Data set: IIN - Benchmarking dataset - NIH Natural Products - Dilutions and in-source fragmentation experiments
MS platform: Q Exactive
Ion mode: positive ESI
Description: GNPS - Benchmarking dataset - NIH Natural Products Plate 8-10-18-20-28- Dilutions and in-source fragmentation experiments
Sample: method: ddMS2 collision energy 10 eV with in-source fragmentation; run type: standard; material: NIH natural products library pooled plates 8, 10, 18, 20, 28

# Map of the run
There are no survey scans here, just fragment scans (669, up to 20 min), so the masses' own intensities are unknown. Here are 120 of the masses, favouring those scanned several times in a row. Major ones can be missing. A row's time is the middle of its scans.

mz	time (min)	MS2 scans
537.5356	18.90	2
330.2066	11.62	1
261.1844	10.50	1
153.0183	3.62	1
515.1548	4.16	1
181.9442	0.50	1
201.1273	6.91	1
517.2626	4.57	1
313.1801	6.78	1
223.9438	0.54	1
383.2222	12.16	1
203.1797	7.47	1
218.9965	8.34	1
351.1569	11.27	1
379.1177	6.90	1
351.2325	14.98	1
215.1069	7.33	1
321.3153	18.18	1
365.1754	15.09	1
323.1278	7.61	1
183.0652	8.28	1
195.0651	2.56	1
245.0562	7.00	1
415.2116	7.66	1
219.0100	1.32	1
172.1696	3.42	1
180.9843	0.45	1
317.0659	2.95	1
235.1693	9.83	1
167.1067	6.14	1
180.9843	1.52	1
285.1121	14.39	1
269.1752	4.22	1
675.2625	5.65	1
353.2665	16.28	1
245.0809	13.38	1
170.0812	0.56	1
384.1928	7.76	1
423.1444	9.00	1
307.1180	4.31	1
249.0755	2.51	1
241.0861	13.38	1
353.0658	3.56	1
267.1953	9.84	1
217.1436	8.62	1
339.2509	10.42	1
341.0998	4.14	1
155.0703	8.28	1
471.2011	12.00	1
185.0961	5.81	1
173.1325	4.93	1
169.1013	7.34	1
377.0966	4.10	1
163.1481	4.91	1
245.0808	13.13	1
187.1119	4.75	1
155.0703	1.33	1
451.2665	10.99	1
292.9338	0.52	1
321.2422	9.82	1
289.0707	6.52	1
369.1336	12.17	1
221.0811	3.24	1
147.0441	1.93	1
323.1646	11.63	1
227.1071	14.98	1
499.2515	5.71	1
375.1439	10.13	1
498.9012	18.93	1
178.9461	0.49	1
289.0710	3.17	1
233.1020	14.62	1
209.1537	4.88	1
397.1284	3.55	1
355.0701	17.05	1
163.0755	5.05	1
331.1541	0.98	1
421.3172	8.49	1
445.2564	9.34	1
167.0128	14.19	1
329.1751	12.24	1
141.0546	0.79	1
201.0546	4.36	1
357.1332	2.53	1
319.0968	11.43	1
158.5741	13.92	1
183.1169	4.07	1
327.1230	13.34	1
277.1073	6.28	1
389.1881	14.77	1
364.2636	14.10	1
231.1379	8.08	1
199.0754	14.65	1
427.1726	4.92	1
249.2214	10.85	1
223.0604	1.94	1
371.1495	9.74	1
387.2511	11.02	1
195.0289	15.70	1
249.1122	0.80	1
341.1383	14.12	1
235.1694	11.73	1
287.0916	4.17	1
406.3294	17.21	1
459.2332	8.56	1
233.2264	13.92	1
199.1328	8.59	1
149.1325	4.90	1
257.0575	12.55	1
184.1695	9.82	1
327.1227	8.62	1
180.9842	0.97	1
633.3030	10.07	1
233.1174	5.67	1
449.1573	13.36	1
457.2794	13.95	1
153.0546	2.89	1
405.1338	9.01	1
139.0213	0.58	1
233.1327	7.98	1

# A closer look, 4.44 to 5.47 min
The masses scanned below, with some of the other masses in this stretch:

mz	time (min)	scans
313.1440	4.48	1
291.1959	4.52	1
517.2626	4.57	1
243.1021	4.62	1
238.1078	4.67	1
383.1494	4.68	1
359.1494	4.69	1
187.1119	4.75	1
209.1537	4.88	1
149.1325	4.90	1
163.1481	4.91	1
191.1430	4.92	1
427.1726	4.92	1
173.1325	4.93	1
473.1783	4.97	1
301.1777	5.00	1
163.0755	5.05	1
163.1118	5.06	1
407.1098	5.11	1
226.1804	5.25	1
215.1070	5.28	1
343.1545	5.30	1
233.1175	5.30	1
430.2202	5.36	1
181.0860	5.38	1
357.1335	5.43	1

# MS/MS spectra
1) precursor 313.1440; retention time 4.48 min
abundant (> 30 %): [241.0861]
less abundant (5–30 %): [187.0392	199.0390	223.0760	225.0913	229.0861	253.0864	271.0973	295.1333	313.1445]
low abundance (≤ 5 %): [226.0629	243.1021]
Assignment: The ion is C19H21O4+. Class: Coumarins and derivatives.
Peak assignments:
  313.1445 precursor
  295.1333 C19H19O3+ (loss of H2O)
  271.0973 C16H15O4+ (loss of C3H6)
  253.0864 C16H13O3+ (loss of C3H8O)
  243.1021 C15H15O3+ (loss of C4H6O)
  241.0861 C15H13O3+ (loss of C4H8O)
  229.0861 C14H13O3+ (loss of C5H8O)
  225.0913 C15H13O2+ (loss of C4H8O2)
  223.0760 C15H11O2+ (loss of C4H10O2)
  199.0390 C12H7O3+ (loss of C7H14O)
  187.0392 C11H7O3+ (loss of C8H14O)

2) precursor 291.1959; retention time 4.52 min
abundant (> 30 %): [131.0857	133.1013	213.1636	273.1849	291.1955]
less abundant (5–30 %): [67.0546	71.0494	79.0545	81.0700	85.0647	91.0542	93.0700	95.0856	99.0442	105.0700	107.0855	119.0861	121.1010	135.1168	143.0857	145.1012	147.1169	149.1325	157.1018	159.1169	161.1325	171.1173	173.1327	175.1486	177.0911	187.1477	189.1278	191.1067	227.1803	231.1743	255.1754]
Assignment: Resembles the [M+H-H2O]+ spectrum of Carboprostacyclin (CCCCCC(O)C=CC1C(O)CC2CC(=CCCCC(=O)O)CC21, m/z 333.2424); the precursor differs by -C3H6. 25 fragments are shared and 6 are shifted. That gives C18H27O3+. The formula is firmer than the structure.
Peak assignments:
  291.1955 precursor
  273.1849 C18H25O2+ (loss of H2O)
  255.1754 C18H23O+ (loss of 2 H2O)
  231.1743 C16H23O+ (loss of C2H4O2)
  227.1803 C17H23+ (loss of CH2O2 + H2O)
  213.1636 C16H21+ (loss of C2H6O3)
  189.1278 C13H17O+ (loss of C5H10O2)
  187.1477 C14H19+ (loss of C4H8O3)
  177.0911 C11H13O2+ (loss of C7H14O)
  173.1327 C13H17+ (loss of C5H10O3)
  171.1173 C13H15+ (loss of C5H12O3)
  157.1018 C12H13+ (loss of C6H14O3)
  149.1325 C11H17+ (loss of C7H10O3)
  147.1169 C11H15+ (loss of C7H12O3)
  145.1012 C11H13+ (loss of C7H14O3)
  143.0857 C11H11+ (loss of C7H16O3)
  135.1168 C10H15+ (loss of C8H12O3)
  133.1013 C10H13+ (loss of C8H14O3)
  131.0857 C10H11+ (loss of C8H16O3)
  121.1010 C9H13+ (loss of C9H14O3)
  119.0861 C9H11+ (loss of C9H16O3)
  107.0855 C8H11+ (loss of C10H16O3)
  105.0700 C8H9+ (loss of C10H18O3)
  95.0856 C7H11+ (loss of C11H16O3)
  93.0700 C7H9+ (loss of C11H18O3)
  91.0542 C7H7+
  81.0700 C6H9+
  79.0545 C6H7+
  67.0546 C5H7+

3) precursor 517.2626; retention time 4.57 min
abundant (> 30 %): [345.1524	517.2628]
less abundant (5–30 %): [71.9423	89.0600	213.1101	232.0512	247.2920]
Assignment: [M+Na]+ of C23H42O11; a weak lead is CCC(C)C(CC(O)CC(=O)O)OC(=O)CC(O)CC(OC1OC(CO)C(O)C1O)C(C)CC or something close to it. Class: Organooxygen compounds.
Peak assignments:
  517.2628 precursor
  345.1524 C14H26NaO8+ (loss of C9H16O3)
  213.1101 C9H18NaO4+
  89.0600 C4H9O2+

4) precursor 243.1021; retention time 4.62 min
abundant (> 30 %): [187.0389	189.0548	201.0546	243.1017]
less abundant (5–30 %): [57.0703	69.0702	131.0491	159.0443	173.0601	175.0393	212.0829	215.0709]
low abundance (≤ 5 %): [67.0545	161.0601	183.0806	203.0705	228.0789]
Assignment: The ion is C15H15O3+. Class: Coumarins and derivatives.
Peak assignments:
  243.1017 precursor
  215.0709 C13H11O3+ (loss of C2H4)
  203.0705 C12H11O3+ (loss of C3H4)
  201.0546 C12H9O3+ (loss of C3H6)
  189.0548 C11H9O3+ (loss of C4H6)
  187.0389 C11H7O3+ (loss of C4H8)
  183.0806 C13H11O+ (loss of C2H4O2)
  175.0393 C10H7O3+ (loss of C5H8)
  173.0601 C11H9O2+ (loss of C4H6O)
  161.0601 C10H9O2+ (loss of C5H6O)
  159.0443 C10H7O2+ (loss of C5H8O)
  131.0491 C9H7O+ (loss of C6H8O2)
  69.0702 C5H9+ (loss of C10H6O3)
  67.0545 C5H7+ (loss of C10H8O3)
  57.0703 C4H9+ (loss of C11H6O3)

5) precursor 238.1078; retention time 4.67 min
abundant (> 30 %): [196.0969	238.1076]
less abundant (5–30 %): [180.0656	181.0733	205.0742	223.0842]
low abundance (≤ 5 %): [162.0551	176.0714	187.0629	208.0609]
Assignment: C12H16NO4+; most likely C12H15NO4 as [M+H]+. No structure assigned. Class: Quinolines and derivatives.
Peak assignments:
  238.1076 precursor
  223.0842 C11H13NO4+•
  208.0609 C10H10NO4+ (loss of C2H6)
  205.0742 C11H11NO3+•
  196.0969 C10H14NO3+ (loss of C2H2O)
  181.0733 C9H11NO3+•
  180.0656 C9H10NO3+ (loss of C3H6O)
  176.0714 C10H10NO2+ (loss of C2H6O2)
  162.0551 C9H8NO2+ (loss of C3H8O2)
Candidates for C12H15NO4 [M+H]+, with the chance of each:
  5,6,7-trimethoxy-2,3-dihydro-1H-quinolin-4-one, COc1cc2c(c(OC)c1OC)C(=O)CCN2, p=9%
  6,7,8-trimethoxy-3,4-dihydro-1H-quinolin-2-one, COc1cc2c(c(OC)c1OC)NC(=O)CC2, p=7%
  something else, p=84%

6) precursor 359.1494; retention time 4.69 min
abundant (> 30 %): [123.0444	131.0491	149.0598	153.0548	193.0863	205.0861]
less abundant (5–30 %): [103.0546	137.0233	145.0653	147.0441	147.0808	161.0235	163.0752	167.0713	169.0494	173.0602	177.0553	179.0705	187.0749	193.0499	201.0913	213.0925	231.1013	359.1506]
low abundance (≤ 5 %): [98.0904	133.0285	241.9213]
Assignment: The ion is C20H23O6+.
Peak assignments:
  359.1506 precursor
  231.1013 C14H15O3+ (loss of C6H8O3)
  205.0861 C12H13O3+ (loss of C8H10O3)
  201.0913 C13H13O2+ (loss of C7H10O4)
  193.0863 C11H13O3+ (loss of C9H10O3)
  193.0499 C10H9O4+ (loss of C10H14O2)
  187.0749 C12H11O2+ (loss of C8H12O4)
  179.0705 C10H11O3+ (loss of C10H12O3)
  177.0553 C10H9O3+ (loss of C10H14O3)
  173.0602 C11H9O2+ (loss of C9H14O4)
  169.0494 C8H9O4+ (loss of C12H14O2)
  163.0752 C10H11O2+ (loss of C10H12O4)
  161.0235 C9H5O3+ (loss of C11H18O3)
  153.0548 C8H9O3+
  149.0598 C9H9O2+
  147.0808 C10H11O+
  147.0441 C9H7O2+
  145.0653 C10H9O+
  137.0233 C7H5O3+
  133.0285 C8H5O2+
  131.0491 C9H7O+
  123.0444 C7H7O2+
  103.0546 C8H7+

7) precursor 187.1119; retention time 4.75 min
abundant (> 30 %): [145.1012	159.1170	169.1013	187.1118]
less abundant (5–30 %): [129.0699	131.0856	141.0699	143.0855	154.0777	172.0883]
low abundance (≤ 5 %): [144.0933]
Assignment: The ion is C13H15O+.
Peak assignments:
  187.1118 precursor
  172.0883 C12H12O+•
  169.1013 C13H13+ (loss of H2O)
  159.1170 C12H15+ (loss of CO)
  154.0777 C12H10+•
  145.1012 C11H13+ (loss of C2H2O)
  143.0855 C11H11+ (loss of C2H4O)
  141.0699 C11H9+ (loss of C2H6O)
  131.0856 C10H11+ (loss of C3H4O)
  129.0699 C10H9+ (loss of C3H6O)

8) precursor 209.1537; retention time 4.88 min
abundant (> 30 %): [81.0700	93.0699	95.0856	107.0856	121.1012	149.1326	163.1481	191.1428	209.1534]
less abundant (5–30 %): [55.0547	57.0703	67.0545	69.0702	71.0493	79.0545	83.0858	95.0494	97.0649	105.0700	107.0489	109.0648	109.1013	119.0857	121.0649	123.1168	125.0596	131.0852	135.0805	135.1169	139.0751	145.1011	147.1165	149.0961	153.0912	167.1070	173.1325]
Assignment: The ion is C13H21O2+.
Peak assignments:
  209.1534 precursor
  191.1428 C13H19O+ (loss of H2O)
  173.1325 C13H17+ (loss of 2 H2O)
  167.1070 C10H15O2+ (loss of C3H6)
  163.1481 C12H19+ (loss of CH2O2)
  153.0912 C9H13O2+ (loss of C4H8)
  149.1326 C11H17+ (loss of C2H4O2)
  149.0961 C10H13O+ (loss of C3H8O)
  147.1165 C11H15+ (loss of C2H6O2)
  145.1011 C11H13+
  139.0751 C8H11O2+ (loss of C5H10)
  135.1169 C10H15+ (loss of C3H6O2)
  135.0805 C9H11O+ (loss of C4H10O)
  131.0852 C10H11+
  125.0596 C7H9O2+ (loss of C6H12)
  123.1168 C9H15+ (loss of C4H6O2)
  121.1012 C9H13+ (loss of C4H8O2)
  121.0649 C8H9O+ (loss of C5H12O)
  119.0857 C9H11+ (loss of C4H10O2)
  109.1013 C8H13+ (loss of C5H8O2)
  109.0648 C7H9O+ (loss of C6H12O)
  107.0856 C8H11+ (loss of C5H10O2)
  107.0489 C7H7O+ (loss of C6H14O)
  105.0700 C8H9+ (loss of C5H12O2)
  97.0649 C6H9O+ (loss of C7H12O)
  95.0856 C7H11+ (loss of C6H10O2)
  95.0494 C6H7O+ (loss of C7H14O)
  93.0699 C7H9+ (loss of C6H12O2)
  83.0858 C6H11+ (loss of C7H10O2)
  81.0700 C6H9+ (loss of C7H12O2)
  79.0545 C6H7+ (loss of C7H14O2)
  71.0493 C4H7O+ (loss of C9H14O)
  69.0702 C5H9+ (loss of C8H12O2)
  67.0545 C5H7+ (loss of C8H14O2)
  57.0703 C4H9+ (loss of C9H12O2)
  55.0547 C4H7+ (loss of C9H14O2)

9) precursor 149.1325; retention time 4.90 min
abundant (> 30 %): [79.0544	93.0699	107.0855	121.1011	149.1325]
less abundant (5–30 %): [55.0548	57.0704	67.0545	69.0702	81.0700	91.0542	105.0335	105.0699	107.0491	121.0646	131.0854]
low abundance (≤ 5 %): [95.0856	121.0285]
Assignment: The ion is C11H17+.
Peak assignments:
  149.1325 precursor
  121.1011 C9H13+ (loss of C2H4)
  107.0855 C8H11+ (loss of C3H6)
  105.0699 C8H9+ (loss of C3H8)
  95.0856 C7H11+ (loss of C4H6)
  93.0699 C7H9+ (loss of C4H8)
  91.0542 C7H7+ (loss of C4H10)
  81.0700 C6H9+ (loss of C5H8)
  79.0544 C6H7+ (loss of C5H10)
  69.0702 C5H9+ (loss of C6H8)
  67.0545 C5H7+ (loss of C6H10)
  57.0704 C4H9+ (loss of C7H8)
  55.0548 C4H7+ (loss of C7H10)

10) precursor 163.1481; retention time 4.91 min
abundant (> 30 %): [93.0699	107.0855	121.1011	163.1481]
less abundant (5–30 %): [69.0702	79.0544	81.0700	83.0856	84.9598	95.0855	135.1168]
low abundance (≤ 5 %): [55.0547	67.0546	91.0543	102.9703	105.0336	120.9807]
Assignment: The ion is C12H19+.
Peak assignments:
  163.1481 precursor
  135.1168 C10H15+ (loss of C2H4)
  121.1011 C9H13+ (loss of C3H6)
  107.0855 C8H11+ (loss of C4H8)
  95.0855 C7H11+ (loss of C5H8)
  93.0699 C7H9+ (loss of C5H10)
  91.0543 C7H7+ (loss of C5H12)
  83.0856 C6H11+ (loss of C6H8)
  81.0700 C6H9+ (loss of C6H10)
  79.0544 C6H7+ (loss of C6H12)
  69.0702 C5H9+ (loss of C7H10)
  67.0546 C5H7+ (loss of C7H12)
  55.0547 C4H7+ (loss of C8H12)

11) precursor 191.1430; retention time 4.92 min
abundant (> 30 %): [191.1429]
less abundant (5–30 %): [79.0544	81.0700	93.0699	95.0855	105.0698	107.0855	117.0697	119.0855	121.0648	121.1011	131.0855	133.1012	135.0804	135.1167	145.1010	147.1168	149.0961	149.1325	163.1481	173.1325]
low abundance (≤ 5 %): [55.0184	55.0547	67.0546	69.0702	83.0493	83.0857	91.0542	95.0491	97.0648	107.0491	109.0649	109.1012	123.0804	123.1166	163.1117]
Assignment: The ion is C13H19O+.
Peak assignments:
  191.1429 precursor
  173.1325 C13H17+ (loss of H2O)
  163.1481 C12H19+ (loss of CO)
  163.1117 C11H15O+ (loss of C2H4)
  149.1325 C11H17+ (loss of C2H2O)
  149.0961 C10H13O+ (loss of C3H6)
  147.1168 C11H15+ (loss of C2H4O)
  145.1010 C11H13+ (loss of C2H6O)
  135.1167 C10H15+ (loss of C3H4O)
  135.0804 C9H11O+ (loss of C4H8)
  133.1012 C10H13+ (loss of C3H6O)
  131.0855 C10H11+ (loss of C3H8O)
  123.1166 C9H15+ (loss of C4H4O)
  123.0804 C8H11O+ (loss of C5H8)
  121.1011 C9H13+ (loss of C4H6O)
  121.0648 C8H9O+ (loss of C5H10)
  119.0855 C9H11+ (loss of C4H8O)
  117.0697 C9H9+ (loss of C4H10O)
  109.1012 C8H13+ (loss of C5H6O)
  109.0649 C7H9O+ (loss of C6H10)
  107.0855 C8H11+ (loss of C5H8O)
  107.0491 C7H7O+ (loss of C6H12)
  105.0698 C8H9+ (loss of C5H10O)
  97.0648 C6H9O+ (loss of C7H10)
  95.0855 C7H11+ (loss of C6H8O)
  95.0491 C6H7O+ (loss of C7H12)
  93.0699 C7H9+ (loss of C6H10O)
  91.0542 C7H7+ (loss of C6H12O)
  83.0857 C6H11+ (loss of C7H8O)
  83.0493 C5H7O+ (loss of C8H12)
  81.0700 C6H9+ (loss of C7H10O)
  79.0544 C6H7+ (loss of C7H12O)
  69.0702 C5H9+ (loss of C8H10O)
  67.0546 C5H7+ (loss of C8H12O)
  55.0547 C4H7+ (loss of C9H12O)
  55.0184 C3H3O+ (loss of C10H16)

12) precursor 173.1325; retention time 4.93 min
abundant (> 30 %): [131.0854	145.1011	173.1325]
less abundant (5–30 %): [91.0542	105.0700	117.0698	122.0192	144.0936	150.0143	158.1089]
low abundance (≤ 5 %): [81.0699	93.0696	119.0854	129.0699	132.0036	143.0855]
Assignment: The ion is C13H17+.
Peak assignments:
  173.1325 precursor
  145.1011 C11H13+ (loss of C2H4)
  143.0855 C11H11+ (loss of C2H6)
  131.0854 C10H11+ (loss of C3H6)
  129.0699 C10H9+ (loss of C3H8)
  119.0854 C9H11+ (loss of C4H6)
  117.0698 C9H9+ (loss of C4H8)
  105.0700 C8H9+ (loss of C5H8)
  93.0696 C7H9+ (loss of C6H8)
  91.0542 C7H7+ (loss of C6H10)
  81.0699 C6H9+ (loss of C7H8)
Candidates, with the chance of each:
  4,6,7-trimethyl-1,2,3,4-tetrahydronaphthalen-1-ol, Cc1cc2c(cc1C)C(O)CCC2C as [M+H-H2O]+, p=10%
  2,2,4,7-tetramethyl-1,3-dihydroinden-1-ol, Cc1ccc(C)c2c1CC(C)(C)C2O as [M+H-H2O]+, p=4%
  1,1,6-Trimethyl-1,2-dihydronaphthalene, Cc1ccc2c(c1)C=CCC2(C)C as [M+H]+, p=3%
  something else, p=83%

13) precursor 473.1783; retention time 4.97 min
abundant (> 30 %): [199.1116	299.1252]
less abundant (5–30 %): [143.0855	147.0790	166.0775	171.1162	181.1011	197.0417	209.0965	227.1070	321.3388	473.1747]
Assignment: C23H30NaO9+; most likely C23H30O9 as [M+Na]+. No structure assigned. Class: Prenol lipids.
Peak assignments:
  473.1747 precursor
  299.1252 C16H20NaO4+ (loss of C7H10O5)
  227.1070 C15H15O2+
  209.0965 C15H13O+
  199.1116 C14H15O+
  197.0417 C7H10NaO5+
  181.1011 C14H13+
  171.1162 C13H15+
  147.0790 C8H12NaO+
  143.0855 C11H11+
Candidates for C23H30O9 [M+Na]+, with the chance of each:
  C=CC1(C)CC(OC(=O)C(=C)C(O)COC(C)=O)C(C(=C)C(=O)OC)C(=O)C1C(=C)CO (in silico), p=13%
  C#CC1(C)CC(OC(=O)C(=CCOC(C)=O)CO)C(C(=C)C(=O)OC)C(O)C1C(=C)CO (in silico), p=7%
  something else, p=80%

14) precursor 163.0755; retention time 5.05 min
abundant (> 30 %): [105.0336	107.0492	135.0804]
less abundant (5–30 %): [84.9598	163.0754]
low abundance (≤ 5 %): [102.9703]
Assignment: The ion is C10H11O2+.
Peak assignments:
  163.0754 precursor
  135.0804 C9H11O+ (loss of CO)
  107.0492 C7H7O+ (loss of C3H4O)
  105.0336 C7H5O+ (loss of C3H6O)
Candidates for C10H10O2 [M+H]+, with the chance of each:
  Allyl benzoate, C=CCOC(=O)c1ccccc1, p=40%
  1-phenylbutane-1,2-dione, CCC(=O)C(=O)c1ccccc1, p=11%
  something else, p=49%

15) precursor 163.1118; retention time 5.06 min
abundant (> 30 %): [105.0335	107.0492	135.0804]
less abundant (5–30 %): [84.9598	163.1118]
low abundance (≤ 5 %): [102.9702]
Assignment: The ion is C11H15O+.
Peak assignments:
  163.1118 precursor
  135.0804 C9H11O+ (loss of C2H4)
  107.0492 C7H7O+ (loss of C4H8)
  105.0335 C7H5O+ (loss of C4H10)
Candidates for C11H16O2 [M+H-H2O]+, with the chance of each:
  1-(4-ethoxyphenyl)propan-1-ol, CCOc1ccc(C(O)CC)cc1, p=17%
  something else, p=83%

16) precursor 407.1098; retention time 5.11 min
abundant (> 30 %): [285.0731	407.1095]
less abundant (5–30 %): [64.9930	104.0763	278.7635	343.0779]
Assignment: The ion is C21H20NaO7+.
Peak assignments:
  407.1095 precursor
  343.0779 C16H16NaO7+ (loss of C5H4)
  285.0731 C14H14NaO5+ (loss of C7H6O2)

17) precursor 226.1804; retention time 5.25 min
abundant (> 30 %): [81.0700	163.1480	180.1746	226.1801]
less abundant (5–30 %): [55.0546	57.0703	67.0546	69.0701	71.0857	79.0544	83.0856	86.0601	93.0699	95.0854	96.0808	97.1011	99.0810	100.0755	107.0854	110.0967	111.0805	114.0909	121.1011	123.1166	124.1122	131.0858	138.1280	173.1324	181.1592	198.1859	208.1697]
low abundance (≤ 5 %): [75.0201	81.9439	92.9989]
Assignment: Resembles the [M+H-H2O]+ spectrum of FA 13:1;O2 (m/z 227.1642); the precursor differs by +HN -O. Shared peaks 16, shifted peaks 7. Ion formula C13H24NO2+. Probably O replaced by NH (such as acid to amide); the site is not known. The formula is firmer than the structure.
Peak assignments:
  226.1801 precursor
  181.1592 C12H21O+ (loss of CH3NO)
  180.1746 C12H22N+ (loss of CH2O2)
  163.1480 C12H19+ (loss of CH5NO2)
  138.1280 C9H16N+ (loss of C4H8O2)
  124.1122 C8H14N+ (loss of C5H10O2)
  123.1166 C9H15+ (loss of C4H9NO2)
  121.1011 C9H13+ (loss of C4H11NO2)
  114.0909 C6H12NO+ (loss of C7H12O)
  111.0805 C7H11O+ (loss of C6H13NO)
  110.0967 C7H12N+ (loss of C6H12O2)
  107.0854 C8H11+ (loss of C5H13NO2)
  100.0755 C5H10NO+ (loss of C8H14O)
  99.0810 C6H11O+ (loss of C7H13NO)
  97.1011 C7H13+ (loss of C6H11NO2)
  96.0808 C6H10N+ (loss of C7H14O2)
  95.0854 C7H11+ (loss of C6H13NO2)
  93.0699 C7H9+ (loss of C6H15NO2)
  83.0856 C6H11+ (loss of C7H13NO2)
  81.0700 C6H9+ (loss of C7H15NO2)
  79.0544 C6H7+ (loss of C7H17NO2)
  71.0857 C5H11+ (loss of C8H13NO2)
  69.0701 C5H9+ (loss of C8H15NO2)
  67.0546 C5H7+ (loss of C8H17NO2)
  57.0703 C4H9+ (loss of C9H15NO2)
  55.0546 C4H7+ (loss of C9H17NO2)

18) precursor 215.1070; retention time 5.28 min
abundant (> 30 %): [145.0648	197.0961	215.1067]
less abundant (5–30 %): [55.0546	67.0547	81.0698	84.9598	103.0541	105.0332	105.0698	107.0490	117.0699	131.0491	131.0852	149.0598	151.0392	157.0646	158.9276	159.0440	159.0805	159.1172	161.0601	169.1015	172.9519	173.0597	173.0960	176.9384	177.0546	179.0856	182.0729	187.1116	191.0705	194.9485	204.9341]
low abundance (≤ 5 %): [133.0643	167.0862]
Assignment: The ion is C14H15O2+.
Peak assignments:
  215.1067 precursor
  197.0961 C14H13O+ (loss of H2O)
  187.1116 C13H15O+ (loss of CO)
  182.0729 C13H10O+•
  179.0856 C14H11+ (loss of 2 H2O)
  173.0960 C12H13O+ (loss of C2H2O)
  173.0597 C11H9O2+ (loss of C3H6)
  169.1015 C13H13+ (loss of CH2O2)
  167.0862 C13H11+ (loss of CH4O2)
  161.0601 C10H9O2+ (loss of C4H6)
  159.1172 C12H15+ (loss of C2O2)
  159.0805 C11H11O+ (loss of C3H4O)
  159.0440 C10H7O2+ (loss of C4H8)
  157.0646 C11H9O+ (loss of C3H6O)
  149.0598 C9H9O2+ (loss of C5H6)
  145.0648 C10H9O+ (loss of C4H6O)
  133.0643 C9H9O+ (loss of C5H6O)
  131.0852 C10H11+ (loss of C4H4O2)
  131.0491 C9H7O+ (loss of C5H8O)
  117.0699 C9H9+ (loss of C5H6O2)
  107.0490 C7H7O+ (loss of C7H8O)
  105.0698 C8H9+ (loss of C6H6O2)
  105.0332 C7H5O+ (loss of C7H10O)
  103.0541 C8H7+ (loss of C6H8O2)
  81.0698 C6H9+ (loss of C8H6O2)
  67.0547 C5H7+ (loss of C9H8O2)
  55.0546 C4H7+ (loss of C10H8O2)

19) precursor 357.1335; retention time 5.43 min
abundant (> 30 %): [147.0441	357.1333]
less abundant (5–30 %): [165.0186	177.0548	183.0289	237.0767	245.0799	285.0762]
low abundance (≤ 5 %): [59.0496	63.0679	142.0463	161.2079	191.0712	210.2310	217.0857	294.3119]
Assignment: [M+H]+ of C20H20O6; a weak lead is CC(C)(O)C1Oc2cc3c(cc2C1O)C(=O)CC(c1ccc(O)cc1)O3 or something close to it.
Peak assignments:
  357.1333 precursor
  285.0762 C16H13O5+ (loss of C4H8O)
  245.0799 C14H13O4+ (loss of C6H8O2)
  237.0767 C12H13O5+ (loss of C8H8O)
  217.0857 C13H13O3+ (loss of C7H8O3)
  191.0712 C11H11O3+ (loss of C9H10O3)
  183.0289 C8H7O5+ (loss of C12H14O)
  177.0548 C10H9O3+ (loss of C10H12O3)
  165.0186 C8H5O4+ (loss of C12H16O2)
  147.0441 C9H7O2+
  59.0496 C3H7O+
Candidates for C20H20O6 [M+H]+, with the chance of each:
  CC(C)(O)C1Oc2cc3c(cc2C1O)C(=O)CC(c1ccc(O)cc1)O3, p=13%
  CC1(C)Oc2cc3c(cc2C(O)C1O)C(=O)CC(c1ccc(O)cc1)O3 (in silico), p=3%
  something else, p=84%

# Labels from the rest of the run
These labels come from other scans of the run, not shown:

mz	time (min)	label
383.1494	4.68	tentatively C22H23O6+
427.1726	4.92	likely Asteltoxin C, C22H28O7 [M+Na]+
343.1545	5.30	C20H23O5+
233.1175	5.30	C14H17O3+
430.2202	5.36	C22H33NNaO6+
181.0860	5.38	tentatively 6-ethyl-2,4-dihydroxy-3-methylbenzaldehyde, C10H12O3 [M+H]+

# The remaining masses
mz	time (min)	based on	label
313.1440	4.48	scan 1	C19H21O4+
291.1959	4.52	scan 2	C18H27O3+
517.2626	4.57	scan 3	tentatively CCC(C)C(CC(O)CC(=O)O)OC(=O)CC(O)CC(OC1OC(CO)C(O)C1O)C(C)CC or an isomer, C23H42O11 [M+Na]+
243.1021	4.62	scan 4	C15H15O3+
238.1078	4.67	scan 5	probably C12H15NO4 [M+H]+
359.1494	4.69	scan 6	C20H23O6+
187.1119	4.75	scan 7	C13H15O+
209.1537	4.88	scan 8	C13H21O2+
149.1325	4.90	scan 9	C11H17+
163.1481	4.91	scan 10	C12H19+
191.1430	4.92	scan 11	C13H19O+
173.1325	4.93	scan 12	C13H17+
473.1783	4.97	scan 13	probably C23H30O9 [M+Na]+
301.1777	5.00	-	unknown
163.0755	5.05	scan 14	C10H11O2+
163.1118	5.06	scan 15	C11H15O+
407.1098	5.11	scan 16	C21H20NaO7+
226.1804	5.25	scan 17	C13H24NO2+
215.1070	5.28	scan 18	C14H15O2+
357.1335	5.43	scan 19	tentatively CC(C)(O)C1Oc2cc3c(cc2C1O)C(=O)CC(c1ccc(O)cc1)O3 or an isomer, C20H20O6 [M+H]+